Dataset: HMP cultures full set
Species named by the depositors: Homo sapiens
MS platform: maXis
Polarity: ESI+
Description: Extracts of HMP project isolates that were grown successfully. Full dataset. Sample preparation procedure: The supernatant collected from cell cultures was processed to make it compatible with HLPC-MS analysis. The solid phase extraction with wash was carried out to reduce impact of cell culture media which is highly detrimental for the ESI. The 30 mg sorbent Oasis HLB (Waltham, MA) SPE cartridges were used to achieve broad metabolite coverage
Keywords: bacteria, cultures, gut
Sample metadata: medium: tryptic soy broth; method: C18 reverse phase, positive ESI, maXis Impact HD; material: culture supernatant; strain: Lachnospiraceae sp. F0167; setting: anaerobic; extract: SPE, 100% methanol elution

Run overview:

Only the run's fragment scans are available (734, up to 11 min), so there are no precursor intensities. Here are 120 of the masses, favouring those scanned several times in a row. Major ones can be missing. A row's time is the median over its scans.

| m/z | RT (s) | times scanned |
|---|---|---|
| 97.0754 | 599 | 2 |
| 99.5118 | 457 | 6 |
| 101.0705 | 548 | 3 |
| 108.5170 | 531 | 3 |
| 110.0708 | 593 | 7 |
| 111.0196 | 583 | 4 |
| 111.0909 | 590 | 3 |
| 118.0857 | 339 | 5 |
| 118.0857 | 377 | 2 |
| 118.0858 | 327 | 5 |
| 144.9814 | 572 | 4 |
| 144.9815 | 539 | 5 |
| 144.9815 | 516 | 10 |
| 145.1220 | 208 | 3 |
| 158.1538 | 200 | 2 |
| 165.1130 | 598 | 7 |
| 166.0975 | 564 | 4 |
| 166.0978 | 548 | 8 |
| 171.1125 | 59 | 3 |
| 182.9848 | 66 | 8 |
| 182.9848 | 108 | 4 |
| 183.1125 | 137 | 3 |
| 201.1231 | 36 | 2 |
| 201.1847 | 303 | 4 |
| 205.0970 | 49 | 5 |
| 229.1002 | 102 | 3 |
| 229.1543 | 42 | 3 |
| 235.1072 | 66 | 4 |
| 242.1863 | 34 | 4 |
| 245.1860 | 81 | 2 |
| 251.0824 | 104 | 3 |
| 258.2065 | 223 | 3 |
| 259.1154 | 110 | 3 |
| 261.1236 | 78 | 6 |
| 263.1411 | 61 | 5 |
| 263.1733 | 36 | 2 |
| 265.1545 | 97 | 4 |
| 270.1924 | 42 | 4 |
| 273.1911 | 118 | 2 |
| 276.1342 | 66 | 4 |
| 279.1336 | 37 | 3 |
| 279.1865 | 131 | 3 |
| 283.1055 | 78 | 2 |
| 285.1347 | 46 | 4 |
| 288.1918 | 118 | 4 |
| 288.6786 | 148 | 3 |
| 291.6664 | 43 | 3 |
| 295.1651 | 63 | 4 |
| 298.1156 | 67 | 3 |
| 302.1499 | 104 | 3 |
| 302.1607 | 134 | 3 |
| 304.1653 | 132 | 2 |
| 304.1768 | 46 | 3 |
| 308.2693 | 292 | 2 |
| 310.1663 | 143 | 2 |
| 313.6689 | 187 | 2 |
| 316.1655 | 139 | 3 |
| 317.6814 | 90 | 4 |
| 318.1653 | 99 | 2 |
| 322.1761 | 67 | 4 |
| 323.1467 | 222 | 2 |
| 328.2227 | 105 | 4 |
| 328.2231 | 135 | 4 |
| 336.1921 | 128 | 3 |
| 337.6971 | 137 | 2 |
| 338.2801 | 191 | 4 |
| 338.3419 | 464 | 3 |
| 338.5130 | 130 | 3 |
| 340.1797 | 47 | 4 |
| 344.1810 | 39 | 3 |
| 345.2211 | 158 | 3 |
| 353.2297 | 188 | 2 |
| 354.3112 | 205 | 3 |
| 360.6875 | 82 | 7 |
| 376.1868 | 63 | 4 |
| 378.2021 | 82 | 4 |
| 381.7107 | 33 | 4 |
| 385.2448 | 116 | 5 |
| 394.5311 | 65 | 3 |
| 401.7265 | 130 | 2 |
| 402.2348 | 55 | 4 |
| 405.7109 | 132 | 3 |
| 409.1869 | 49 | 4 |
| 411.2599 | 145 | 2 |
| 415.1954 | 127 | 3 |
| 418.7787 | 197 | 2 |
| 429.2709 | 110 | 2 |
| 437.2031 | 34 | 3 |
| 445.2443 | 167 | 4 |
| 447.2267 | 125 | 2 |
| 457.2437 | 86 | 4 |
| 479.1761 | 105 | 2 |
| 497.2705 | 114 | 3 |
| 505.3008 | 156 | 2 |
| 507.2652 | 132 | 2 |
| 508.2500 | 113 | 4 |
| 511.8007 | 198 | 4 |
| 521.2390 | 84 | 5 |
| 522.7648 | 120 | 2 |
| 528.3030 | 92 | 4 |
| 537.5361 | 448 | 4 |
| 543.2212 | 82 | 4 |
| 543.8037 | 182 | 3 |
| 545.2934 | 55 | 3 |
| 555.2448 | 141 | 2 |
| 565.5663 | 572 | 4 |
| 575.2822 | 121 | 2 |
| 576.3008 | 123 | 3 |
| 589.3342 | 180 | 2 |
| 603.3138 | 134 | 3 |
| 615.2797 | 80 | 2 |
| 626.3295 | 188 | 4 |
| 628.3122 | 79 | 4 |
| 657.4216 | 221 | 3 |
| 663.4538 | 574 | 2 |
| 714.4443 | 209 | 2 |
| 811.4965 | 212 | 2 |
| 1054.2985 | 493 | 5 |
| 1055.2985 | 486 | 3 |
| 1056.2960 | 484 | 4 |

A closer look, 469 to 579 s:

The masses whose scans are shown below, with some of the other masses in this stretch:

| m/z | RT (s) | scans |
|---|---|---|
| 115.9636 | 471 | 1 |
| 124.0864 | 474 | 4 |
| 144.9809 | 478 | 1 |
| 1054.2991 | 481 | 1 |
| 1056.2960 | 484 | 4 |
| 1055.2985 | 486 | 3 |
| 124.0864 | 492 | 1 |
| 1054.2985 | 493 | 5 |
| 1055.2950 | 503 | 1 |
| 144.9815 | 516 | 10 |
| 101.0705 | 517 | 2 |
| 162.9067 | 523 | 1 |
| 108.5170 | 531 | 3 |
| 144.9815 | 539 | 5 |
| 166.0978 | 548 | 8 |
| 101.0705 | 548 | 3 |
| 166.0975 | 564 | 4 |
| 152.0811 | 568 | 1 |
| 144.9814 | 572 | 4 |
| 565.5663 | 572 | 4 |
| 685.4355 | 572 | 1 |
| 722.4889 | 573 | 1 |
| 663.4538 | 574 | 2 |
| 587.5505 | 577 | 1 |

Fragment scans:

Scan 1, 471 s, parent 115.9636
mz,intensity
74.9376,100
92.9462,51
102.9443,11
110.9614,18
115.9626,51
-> Likely inorganic or metal-containing ion. Confidence 0.80.

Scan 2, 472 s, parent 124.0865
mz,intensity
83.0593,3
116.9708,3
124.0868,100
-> Composition C6H10N3+; not identified further. This scan alone may not settle the call. Confidence 0.98.
Peaks: 124.0868 C6H10N3+ precursor; 83.0593 C4H7N2+ loss of C2H3N

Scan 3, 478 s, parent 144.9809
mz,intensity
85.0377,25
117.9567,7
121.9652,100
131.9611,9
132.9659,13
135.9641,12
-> Likely inorganic or metal-containing ion. Confidence 0.80.

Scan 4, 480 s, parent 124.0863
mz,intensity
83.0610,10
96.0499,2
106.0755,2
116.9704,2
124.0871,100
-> Tentative composition C6H10N3+. Confidence 0.89.
Peaks: 124.0871 C6H10N3+ precursor; 83.0610 C4H7N2+ loss of C2H3N

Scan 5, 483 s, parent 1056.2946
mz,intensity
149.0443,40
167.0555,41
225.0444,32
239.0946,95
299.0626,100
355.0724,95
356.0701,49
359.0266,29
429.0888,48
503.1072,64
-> Likely siloxane background ion. This scan alone may not settle the call. Confidence 0.93.

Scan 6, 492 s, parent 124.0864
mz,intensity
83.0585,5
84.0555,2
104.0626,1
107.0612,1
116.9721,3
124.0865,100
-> Composition C6H10N3+; not identified further. This scan alone may not settle the call.

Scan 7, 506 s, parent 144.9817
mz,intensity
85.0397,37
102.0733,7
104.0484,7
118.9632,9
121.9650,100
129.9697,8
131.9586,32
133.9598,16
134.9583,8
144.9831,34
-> Likely inorganic or metal-containing ion. Confidence 0.80.

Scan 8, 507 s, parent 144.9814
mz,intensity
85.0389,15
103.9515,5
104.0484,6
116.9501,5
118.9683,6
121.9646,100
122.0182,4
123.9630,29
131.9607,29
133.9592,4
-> Likely inorganic or metal-containing ion. Confidence 0.80.

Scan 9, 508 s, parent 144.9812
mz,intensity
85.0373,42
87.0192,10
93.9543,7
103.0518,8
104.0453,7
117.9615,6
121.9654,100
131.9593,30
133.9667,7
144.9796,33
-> Tentative composition C2H7ClO3P+. This scan alone may not settle the call. Much of the strong signal is not assigned to this ion.

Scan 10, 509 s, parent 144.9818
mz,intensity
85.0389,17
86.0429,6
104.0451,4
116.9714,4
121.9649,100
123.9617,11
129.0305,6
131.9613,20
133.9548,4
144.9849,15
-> Likely inorganic or metal-containing ion. Confidence 0.80.

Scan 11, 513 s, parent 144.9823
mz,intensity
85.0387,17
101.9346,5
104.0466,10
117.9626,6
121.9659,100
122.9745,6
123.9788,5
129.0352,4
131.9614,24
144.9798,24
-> Likely inorganic or metal-containing ion. Confidence 0.80.

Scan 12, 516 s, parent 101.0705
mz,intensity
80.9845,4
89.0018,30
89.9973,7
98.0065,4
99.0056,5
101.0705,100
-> Tentative composition C4H9N2O+. This scan alone may not settle the call.

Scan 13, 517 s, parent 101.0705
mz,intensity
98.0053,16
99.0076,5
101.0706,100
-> Tentative composition C4H9N2O+. This scan alone may not settle the call.

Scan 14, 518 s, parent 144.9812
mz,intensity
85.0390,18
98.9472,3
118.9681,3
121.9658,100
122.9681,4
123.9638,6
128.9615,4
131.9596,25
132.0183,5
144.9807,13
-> Tentative composition C2H7ClO3P+. This scan alone may not settle the call. Much of the strong signal is not assigned to this ion.

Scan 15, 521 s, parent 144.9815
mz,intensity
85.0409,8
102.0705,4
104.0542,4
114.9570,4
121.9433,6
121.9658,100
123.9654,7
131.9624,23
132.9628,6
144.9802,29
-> Likely inorganic or metal-containing ion. Confidence 0.80.

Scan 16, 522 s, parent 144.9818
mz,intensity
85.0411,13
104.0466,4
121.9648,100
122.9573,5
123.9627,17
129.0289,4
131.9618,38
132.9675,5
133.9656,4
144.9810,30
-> Likely inorganic or metal-containing ion. Confidence 0.80.

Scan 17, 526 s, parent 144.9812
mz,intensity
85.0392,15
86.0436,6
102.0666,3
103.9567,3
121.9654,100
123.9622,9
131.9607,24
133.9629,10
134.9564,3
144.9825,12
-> Likely inorganic or metal-containing ion. Confidence 0.80.

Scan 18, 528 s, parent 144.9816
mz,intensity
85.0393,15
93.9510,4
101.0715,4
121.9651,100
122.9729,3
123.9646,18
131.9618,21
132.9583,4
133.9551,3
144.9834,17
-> Likely inorganic or metal-containing ion. Confidence 0.80.

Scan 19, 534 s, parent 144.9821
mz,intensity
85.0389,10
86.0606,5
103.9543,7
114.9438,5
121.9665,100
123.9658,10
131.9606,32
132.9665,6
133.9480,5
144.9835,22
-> Likely inorganic or metal-containing ion. Confidence 0.80.

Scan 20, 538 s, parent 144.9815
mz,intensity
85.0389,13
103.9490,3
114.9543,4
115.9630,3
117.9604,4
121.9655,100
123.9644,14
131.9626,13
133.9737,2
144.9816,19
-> Likely inorganic or metal-containing ion. Confidence 0.80.

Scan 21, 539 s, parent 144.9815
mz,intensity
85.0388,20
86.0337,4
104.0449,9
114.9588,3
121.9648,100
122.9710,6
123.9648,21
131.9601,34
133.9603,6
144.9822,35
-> Likely inorganic or metal-containing ion. Confidence 0.80.

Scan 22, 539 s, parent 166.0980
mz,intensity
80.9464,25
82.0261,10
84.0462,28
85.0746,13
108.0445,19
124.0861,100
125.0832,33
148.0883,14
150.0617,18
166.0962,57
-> Tentative composition C8H12N3O+. This scan alone may not settle the call. Confidence 0.85.
Peaks: 166.0962 C8H12N3O+ precursor; 124.0861 C6H10N3+ loss of C2H2O; 108.0445 C6H6NO+ loss of C2H6N2; 85.0746 C4H9N2+ loss of C4H3NO

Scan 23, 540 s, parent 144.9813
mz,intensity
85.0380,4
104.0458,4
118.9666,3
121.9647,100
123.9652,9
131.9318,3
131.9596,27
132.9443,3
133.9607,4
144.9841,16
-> Likely inorganic or metal-containing ion. Confidence 0.80.

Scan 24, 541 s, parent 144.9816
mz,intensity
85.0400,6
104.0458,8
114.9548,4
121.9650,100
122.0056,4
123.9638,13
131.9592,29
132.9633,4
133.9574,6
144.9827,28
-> Likely inorganic or metal-containing ion. Confidence 0.80.

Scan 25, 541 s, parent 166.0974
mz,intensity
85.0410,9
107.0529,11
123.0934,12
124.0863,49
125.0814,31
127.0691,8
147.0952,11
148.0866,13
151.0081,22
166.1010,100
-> Losses from the precursor: H2O to 148.0866, C2H2O to 124.0863.

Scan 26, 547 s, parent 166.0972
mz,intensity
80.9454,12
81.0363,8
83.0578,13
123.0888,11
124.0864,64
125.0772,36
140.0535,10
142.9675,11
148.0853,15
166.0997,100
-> Losses from the precursor: H2O to 148.0853, C2H2O to 124.0864.

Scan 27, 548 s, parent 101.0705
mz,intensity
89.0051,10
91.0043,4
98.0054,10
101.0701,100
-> Tentative composition C4H9N2O+. This scan alone may not settle the call.

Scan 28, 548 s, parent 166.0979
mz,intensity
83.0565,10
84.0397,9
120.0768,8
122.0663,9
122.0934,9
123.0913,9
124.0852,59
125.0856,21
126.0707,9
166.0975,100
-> Composition C8H12N3O+; not identified further. This scan alone may not settle the call.

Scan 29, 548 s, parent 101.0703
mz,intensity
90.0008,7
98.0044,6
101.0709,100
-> Tentative composition C4H9N2O+. This scan alone may not settle the call.

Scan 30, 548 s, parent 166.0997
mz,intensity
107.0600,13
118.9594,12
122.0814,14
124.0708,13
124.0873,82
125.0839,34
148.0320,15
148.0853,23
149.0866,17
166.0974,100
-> No confident match or formula.

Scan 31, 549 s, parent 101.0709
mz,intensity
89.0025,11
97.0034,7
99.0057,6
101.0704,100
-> Tentative composition C4H9N2O+.

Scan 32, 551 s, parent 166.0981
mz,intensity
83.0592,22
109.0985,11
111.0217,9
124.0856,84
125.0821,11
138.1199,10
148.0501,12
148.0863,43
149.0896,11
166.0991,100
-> Losses from the precursor: H2O to 148.0863. Formula candidates: C8H12N3O+ 0.56. If right, neutral C8H11N3O, [M+H]+. Under C8H12N3O+: assigned ions: 148.0863 C8H10N3+, 124.0856 C6H10N3+, 83.0592 C4H7N2+.

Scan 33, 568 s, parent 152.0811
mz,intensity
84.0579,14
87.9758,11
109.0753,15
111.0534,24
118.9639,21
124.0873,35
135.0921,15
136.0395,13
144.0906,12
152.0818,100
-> Tentative composition C7H10N3O+.

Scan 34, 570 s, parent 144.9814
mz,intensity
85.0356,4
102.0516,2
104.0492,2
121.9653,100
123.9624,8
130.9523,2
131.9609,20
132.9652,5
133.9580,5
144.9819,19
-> Likely inorganic or metal-containing ion. Confidence 0.80.

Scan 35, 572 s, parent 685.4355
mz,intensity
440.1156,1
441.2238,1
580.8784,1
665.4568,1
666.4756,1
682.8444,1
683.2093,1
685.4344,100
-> Tentative composition C42H63NaO4P+. This scan alone may not settle the call.

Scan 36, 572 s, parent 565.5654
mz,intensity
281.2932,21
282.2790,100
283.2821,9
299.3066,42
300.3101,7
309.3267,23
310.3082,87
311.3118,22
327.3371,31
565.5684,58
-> [M+H]+ of C36H72N2O2; probably N-[2-(hexadecanoylamino)ethyl]octadecanamide, CCCCCCCCCCCCCCCCCC(=O)NCCNC(=O)CCCCCCCCCCCCCCC or a near isomer. Confidence 0.73. Class: Fatty Acyls.
Peaks: 565.5684 C36H73N2O2+ precursor; 327.3371 C20H43N2O+; 310.3082 C20H40NO+; 309.3267 C20H41N2+; 299.3066 C18H39N2O+; 282.2790 C18H36NO+; 281.2932 C18H37N2+

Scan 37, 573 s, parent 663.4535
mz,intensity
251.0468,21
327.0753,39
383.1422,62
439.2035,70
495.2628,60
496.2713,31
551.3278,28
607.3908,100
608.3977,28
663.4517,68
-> C42H63O4P, [M+H]+: Tris(2,4-di-tert-butylphenyl)phosphate or an isomer (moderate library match). CC(C)(C)c1ccc(OP(=O)(Oc2ccc(C(C)(C)C)cc2C(C)(C)C)Oc2ccc(C(C)(C)C)cc2C(C)(C)C)c(C(C)(C)C)c1.
Peaks: 663.4517 C42H64O4P+ precursor; 608.3977 C38H57O4P+•; 607.3908 C38H56O4P+ loss of C4H8; 551.3278 C34H48O4P+ loss of C8H16; 496.2713 C30H41O4P+•; 495.2628 C30H40O4P+ loss of C12H24; 439.2035 C26H32O4P+; 383.1422 C22H24O4P+; 327.0753 C18H16O4P+

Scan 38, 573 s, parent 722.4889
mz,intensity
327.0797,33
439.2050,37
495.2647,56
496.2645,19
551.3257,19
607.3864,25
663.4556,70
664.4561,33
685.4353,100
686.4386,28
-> Tentative composition C44H69NO5P+. Confidence 0.58.
Peaks: 663.4556 C42H64O4P+ loss of C2H5NO; 607.3864 C38H56O4P+ loss of C6H13NO; 551.3257 C34H48O4P+ loss of C10H21NO; 495.2647 C30H40O4P+; 439.2050 C26H32O4P+

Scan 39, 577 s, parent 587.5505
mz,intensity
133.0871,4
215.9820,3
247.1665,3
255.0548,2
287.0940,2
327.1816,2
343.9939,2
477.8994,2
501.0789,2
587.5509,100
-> Tentative composition C36H72N2NaO2+. Another ion of the same compound would help confirm this.

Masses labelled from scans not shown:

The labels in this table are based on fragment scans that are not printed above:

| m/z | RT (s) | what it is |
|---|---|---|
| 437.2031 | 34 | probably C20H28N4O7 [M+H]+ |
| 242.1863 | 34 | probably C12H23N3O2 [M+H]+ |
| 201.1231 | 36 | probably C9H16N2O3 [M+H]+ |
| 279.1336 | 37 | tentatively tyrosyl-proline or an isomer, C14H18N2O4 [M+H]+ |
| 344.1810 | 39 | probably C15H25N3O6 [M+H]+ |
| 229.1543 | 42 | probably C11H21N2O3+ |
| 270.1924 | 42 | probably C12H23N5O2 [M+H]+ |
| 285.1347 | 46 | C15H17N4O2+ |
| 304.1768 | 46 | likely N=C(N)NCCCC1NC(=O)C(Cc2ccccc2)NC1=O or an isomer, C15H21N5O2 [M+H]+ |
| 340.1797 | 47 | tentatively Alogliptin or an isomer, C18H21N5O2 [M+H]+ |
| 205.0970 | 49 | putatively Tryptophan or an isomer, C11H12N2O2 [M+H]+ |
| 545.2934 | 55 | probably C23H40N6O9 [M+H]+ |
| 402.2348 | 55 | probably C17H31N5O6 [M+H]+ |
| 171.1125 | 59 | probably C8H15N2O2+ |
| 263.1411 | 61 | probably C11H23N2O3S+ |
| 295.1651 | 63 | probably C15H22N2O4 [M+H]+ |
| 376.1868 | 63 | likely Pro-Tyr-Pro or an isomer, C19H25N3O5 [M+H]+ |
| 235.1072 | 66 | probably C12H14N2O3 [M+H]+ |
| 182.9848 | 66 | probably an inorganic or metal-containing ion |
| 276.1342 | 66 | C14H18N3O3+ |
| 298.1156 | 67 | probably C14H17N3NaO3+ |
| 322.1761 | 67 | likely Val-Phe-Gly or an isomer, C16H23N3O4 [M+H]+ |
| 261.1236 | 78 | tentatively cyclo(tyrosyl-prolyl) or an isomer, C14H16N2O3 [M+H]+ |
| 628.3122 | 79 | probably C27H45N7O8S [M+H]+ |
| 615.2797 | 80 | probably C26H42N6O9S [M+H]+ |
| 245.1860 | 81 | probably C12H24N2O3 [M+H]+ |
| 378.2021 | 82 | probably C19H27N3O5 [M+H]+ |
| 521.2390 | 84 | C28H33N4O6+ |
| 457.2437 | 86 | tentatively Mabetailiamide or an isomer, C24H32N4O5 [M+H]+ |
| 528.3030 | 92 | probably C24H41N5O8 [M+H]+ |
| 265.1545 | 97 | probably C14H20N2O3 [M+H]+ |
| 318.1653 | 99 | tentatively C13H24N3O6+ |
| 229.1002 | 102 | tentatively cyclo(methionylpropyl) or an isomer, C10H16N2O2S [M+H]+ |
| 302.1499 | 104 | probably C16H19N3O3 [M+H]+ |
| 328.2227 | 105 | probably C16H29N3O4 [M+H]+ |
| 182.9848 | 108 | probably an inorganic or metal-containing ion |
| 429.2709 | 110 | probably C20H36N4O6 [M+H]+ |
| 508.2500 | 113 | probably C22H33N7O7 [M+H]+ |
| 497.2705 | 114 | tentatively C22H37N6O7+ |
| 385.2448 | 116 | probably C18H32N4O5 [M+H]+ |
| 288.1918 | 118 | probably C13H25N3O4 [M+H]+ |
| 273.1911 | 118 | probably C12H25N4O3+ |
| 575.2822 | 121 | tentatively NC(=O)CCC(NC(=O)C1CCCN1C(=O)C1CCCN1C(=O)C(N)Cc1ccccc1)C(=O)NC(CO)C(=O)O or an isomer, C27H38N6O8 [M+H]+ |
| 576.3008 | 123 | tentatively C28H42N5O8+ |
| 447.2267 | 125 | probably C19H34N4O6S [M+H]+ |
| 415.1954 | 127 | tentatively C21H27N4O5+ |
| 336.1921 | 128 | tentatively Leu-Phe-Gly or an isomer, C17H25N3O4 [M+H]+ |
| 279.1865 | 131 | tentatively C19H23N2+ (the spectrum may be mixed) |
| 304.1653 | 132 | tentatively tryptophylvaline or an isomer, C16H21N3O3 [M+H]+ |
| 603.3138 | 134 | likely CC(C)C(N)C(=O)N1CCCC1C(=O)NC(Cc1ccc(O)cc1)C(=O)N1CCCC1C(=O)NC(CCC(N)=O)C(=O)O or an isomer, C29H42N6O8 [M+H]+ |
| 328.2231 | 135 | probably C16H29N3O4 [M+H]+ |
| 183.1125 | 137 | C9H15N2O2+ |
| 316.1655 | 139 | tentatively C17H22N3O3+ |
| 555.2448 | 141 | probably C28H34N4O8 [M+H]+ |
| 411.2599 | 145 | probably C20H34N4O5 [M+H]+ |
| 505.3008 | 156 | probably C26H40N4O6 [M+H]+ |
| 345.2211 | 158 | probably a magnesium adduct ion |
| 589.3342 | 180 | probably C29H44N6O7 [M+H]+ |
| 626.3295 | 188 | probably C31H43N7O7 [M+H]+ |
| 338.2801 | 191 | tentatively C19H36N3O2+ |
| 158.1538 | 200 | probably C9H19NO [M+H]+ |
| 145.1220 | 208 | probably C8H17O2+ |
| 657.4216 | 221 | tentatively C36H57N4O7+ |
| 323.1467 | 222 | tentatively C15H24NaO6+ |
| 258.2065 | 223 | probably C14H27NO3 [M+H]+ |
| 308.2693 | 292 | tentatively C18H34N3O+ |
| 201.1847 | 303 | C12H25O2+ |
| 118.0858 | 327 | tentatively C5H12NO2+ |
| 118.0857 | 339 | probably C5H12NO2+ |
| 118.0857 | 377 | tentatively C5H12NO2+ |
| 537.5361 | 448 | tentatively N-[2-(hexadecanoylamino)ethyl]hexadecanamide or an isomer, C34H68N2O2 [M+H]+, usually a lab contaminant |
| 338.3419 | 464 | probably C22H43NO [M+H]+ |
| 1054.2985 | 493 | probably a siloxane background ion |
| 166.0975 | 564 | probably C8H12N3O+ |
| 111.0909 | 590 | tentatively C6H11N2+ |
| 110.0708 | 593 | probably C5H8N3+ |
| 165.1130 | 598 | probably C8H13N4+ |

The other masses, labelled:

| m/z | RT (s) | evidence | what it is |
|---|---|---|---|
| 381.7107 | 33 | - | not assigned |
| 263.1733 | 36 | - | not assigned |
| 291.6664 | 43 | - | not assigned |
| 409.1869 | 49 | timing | probably [2M+H]+ of the molecule that gives 205.0970 (putatively Tryptophan or an isomer) |
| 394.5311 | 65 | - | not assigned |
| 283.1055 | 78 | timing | probably [M+Na]+ of the molecule that gives 261.1236 (tentatively cyclo(tyrosyl-prolyl) or an isomer) |
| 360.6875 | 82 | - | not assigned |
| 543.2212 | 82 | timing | probably [2M+Na]+ of the molecule that gives 261.1236 (tentatively cyclo(tyrosyl-prolyl) or an isomer) |
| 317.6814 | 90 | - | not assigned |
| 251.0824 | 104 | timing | probably [M+Na]+ of the molecule that gives 229.1002 (tentatively cyclo(methionylpropyl) or an isomer) |
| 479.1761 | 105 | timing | probably [2M+Na]+ of the molecule that gives 229.1002 (tentatively cyclo(methionylpropyl) or an isomer) |
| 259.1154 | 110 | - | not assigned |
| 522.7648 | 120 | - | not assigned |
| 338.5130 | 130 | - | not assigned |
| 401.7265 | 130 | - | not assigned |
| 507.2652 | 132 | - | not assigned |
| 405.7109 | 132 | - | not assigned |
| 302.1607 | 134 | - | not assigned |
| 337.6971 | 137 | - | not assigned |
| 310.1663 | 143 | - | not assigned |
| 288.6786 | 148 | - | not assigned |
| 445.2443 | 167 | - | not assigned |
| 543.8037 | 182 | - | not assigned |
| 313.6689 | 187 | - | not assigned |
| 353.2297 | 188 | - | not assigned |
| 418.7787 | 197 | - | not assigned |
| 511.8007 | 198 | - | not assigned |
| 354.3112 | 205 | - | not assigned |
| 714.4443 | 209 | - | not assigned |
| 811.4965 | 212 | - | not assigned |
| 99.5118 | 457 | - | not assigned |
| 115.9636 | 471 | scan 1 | probably an inorganic or metal-containing ion |
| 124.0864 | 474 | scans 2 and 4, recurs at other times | probably C6H10N3+ (perhaps background, or a peak's tail) |
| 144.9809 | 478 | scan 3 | probably an inorganic or metal-containing ion |
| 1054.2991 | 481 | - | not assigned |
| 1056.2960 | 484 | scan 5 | probably a siloxane background ion |
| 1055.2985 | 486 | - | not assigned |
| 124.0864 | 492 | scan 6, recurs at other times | probably C6H10N3+ (perhaps background, or a peak's tail) |
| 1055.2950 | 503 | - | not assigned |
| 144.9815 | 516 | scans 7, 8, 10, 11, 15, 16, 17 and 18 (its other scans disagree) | probably an inorganic or metal-containing ion |
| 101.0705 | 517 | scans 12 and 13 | tentatively C4H9N2O+ |
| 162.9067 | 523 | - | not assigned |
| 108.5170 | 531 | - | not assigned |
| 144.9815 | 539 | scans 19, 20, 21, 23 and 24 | probably an inorganic or metal-containing ion |
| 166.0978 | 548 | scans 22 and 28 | tentatively C8H12N3O+ |
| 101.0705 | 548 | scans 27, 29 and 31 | tentatively C4H9N2O+ |
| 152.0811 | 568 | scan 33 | tentatively C7H10N3O+ |
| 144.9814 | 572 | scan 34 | probably an inorganic or metal-containing ion |
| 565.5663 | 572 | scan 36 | likely N-[2-(hexadecanoylamino)ethyl]octadecanamide or an isomer, C36H72N2O2 [M+H]+, usually a lab contaminant |
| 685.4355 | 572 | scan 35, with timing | probably [M+Na]+ of the molecule that gives 663.4538 (tentatively Tris(2,4-di-tert-butylphenyl)phosphate or an isomer), usually a lab contaminant |
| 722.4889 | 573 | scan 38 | tentatively C44H69NO5P+ |
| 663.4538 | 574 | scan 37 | tentatively Tris(2,4-di-tert-butylphenyl)phosphate or an isomer, C42H63O4P [M+H]+, usually a lab contaminant |
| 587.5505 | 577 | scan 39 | tentatively C36H72N2NaO2+ |
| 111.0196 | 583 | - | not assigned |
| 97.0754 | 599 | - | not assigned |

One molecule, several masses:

- At 49 s, 2 masses probably come from one molecule, putatively Tryptophan or an isomer (C11H12N2O2): 205.0970 [M+H]+ and 409.1869 [2M+H]+.
- At 78 s, 3 masses probably come from one molecule, tentatively cyclo(tyrosyl-prolyl) or an isomer (C14H16N2O3): 261.1236 [M+H]+, 283.1055 [M+Na]+ and 543.2212 [2M+Na]+.
- At 102 s, 3 masses probably come from one molecule, tentatively cyclo(methionylpropyl) or an isomer (C10H16N2O2S): 229.1002 [M+H]+, 251.0824 [M+Na]+ and 479.1761 [2M+Na]+.
- At 574 s, 2 masses probably come from one molecule, tentatively Tris(2,4-di-tert-butylphenyl)phosphate or an isomer (C42H63O4P), usually a lab contaminant: 663.4538 [M+H]+ and 685.4355 [M+Na]+.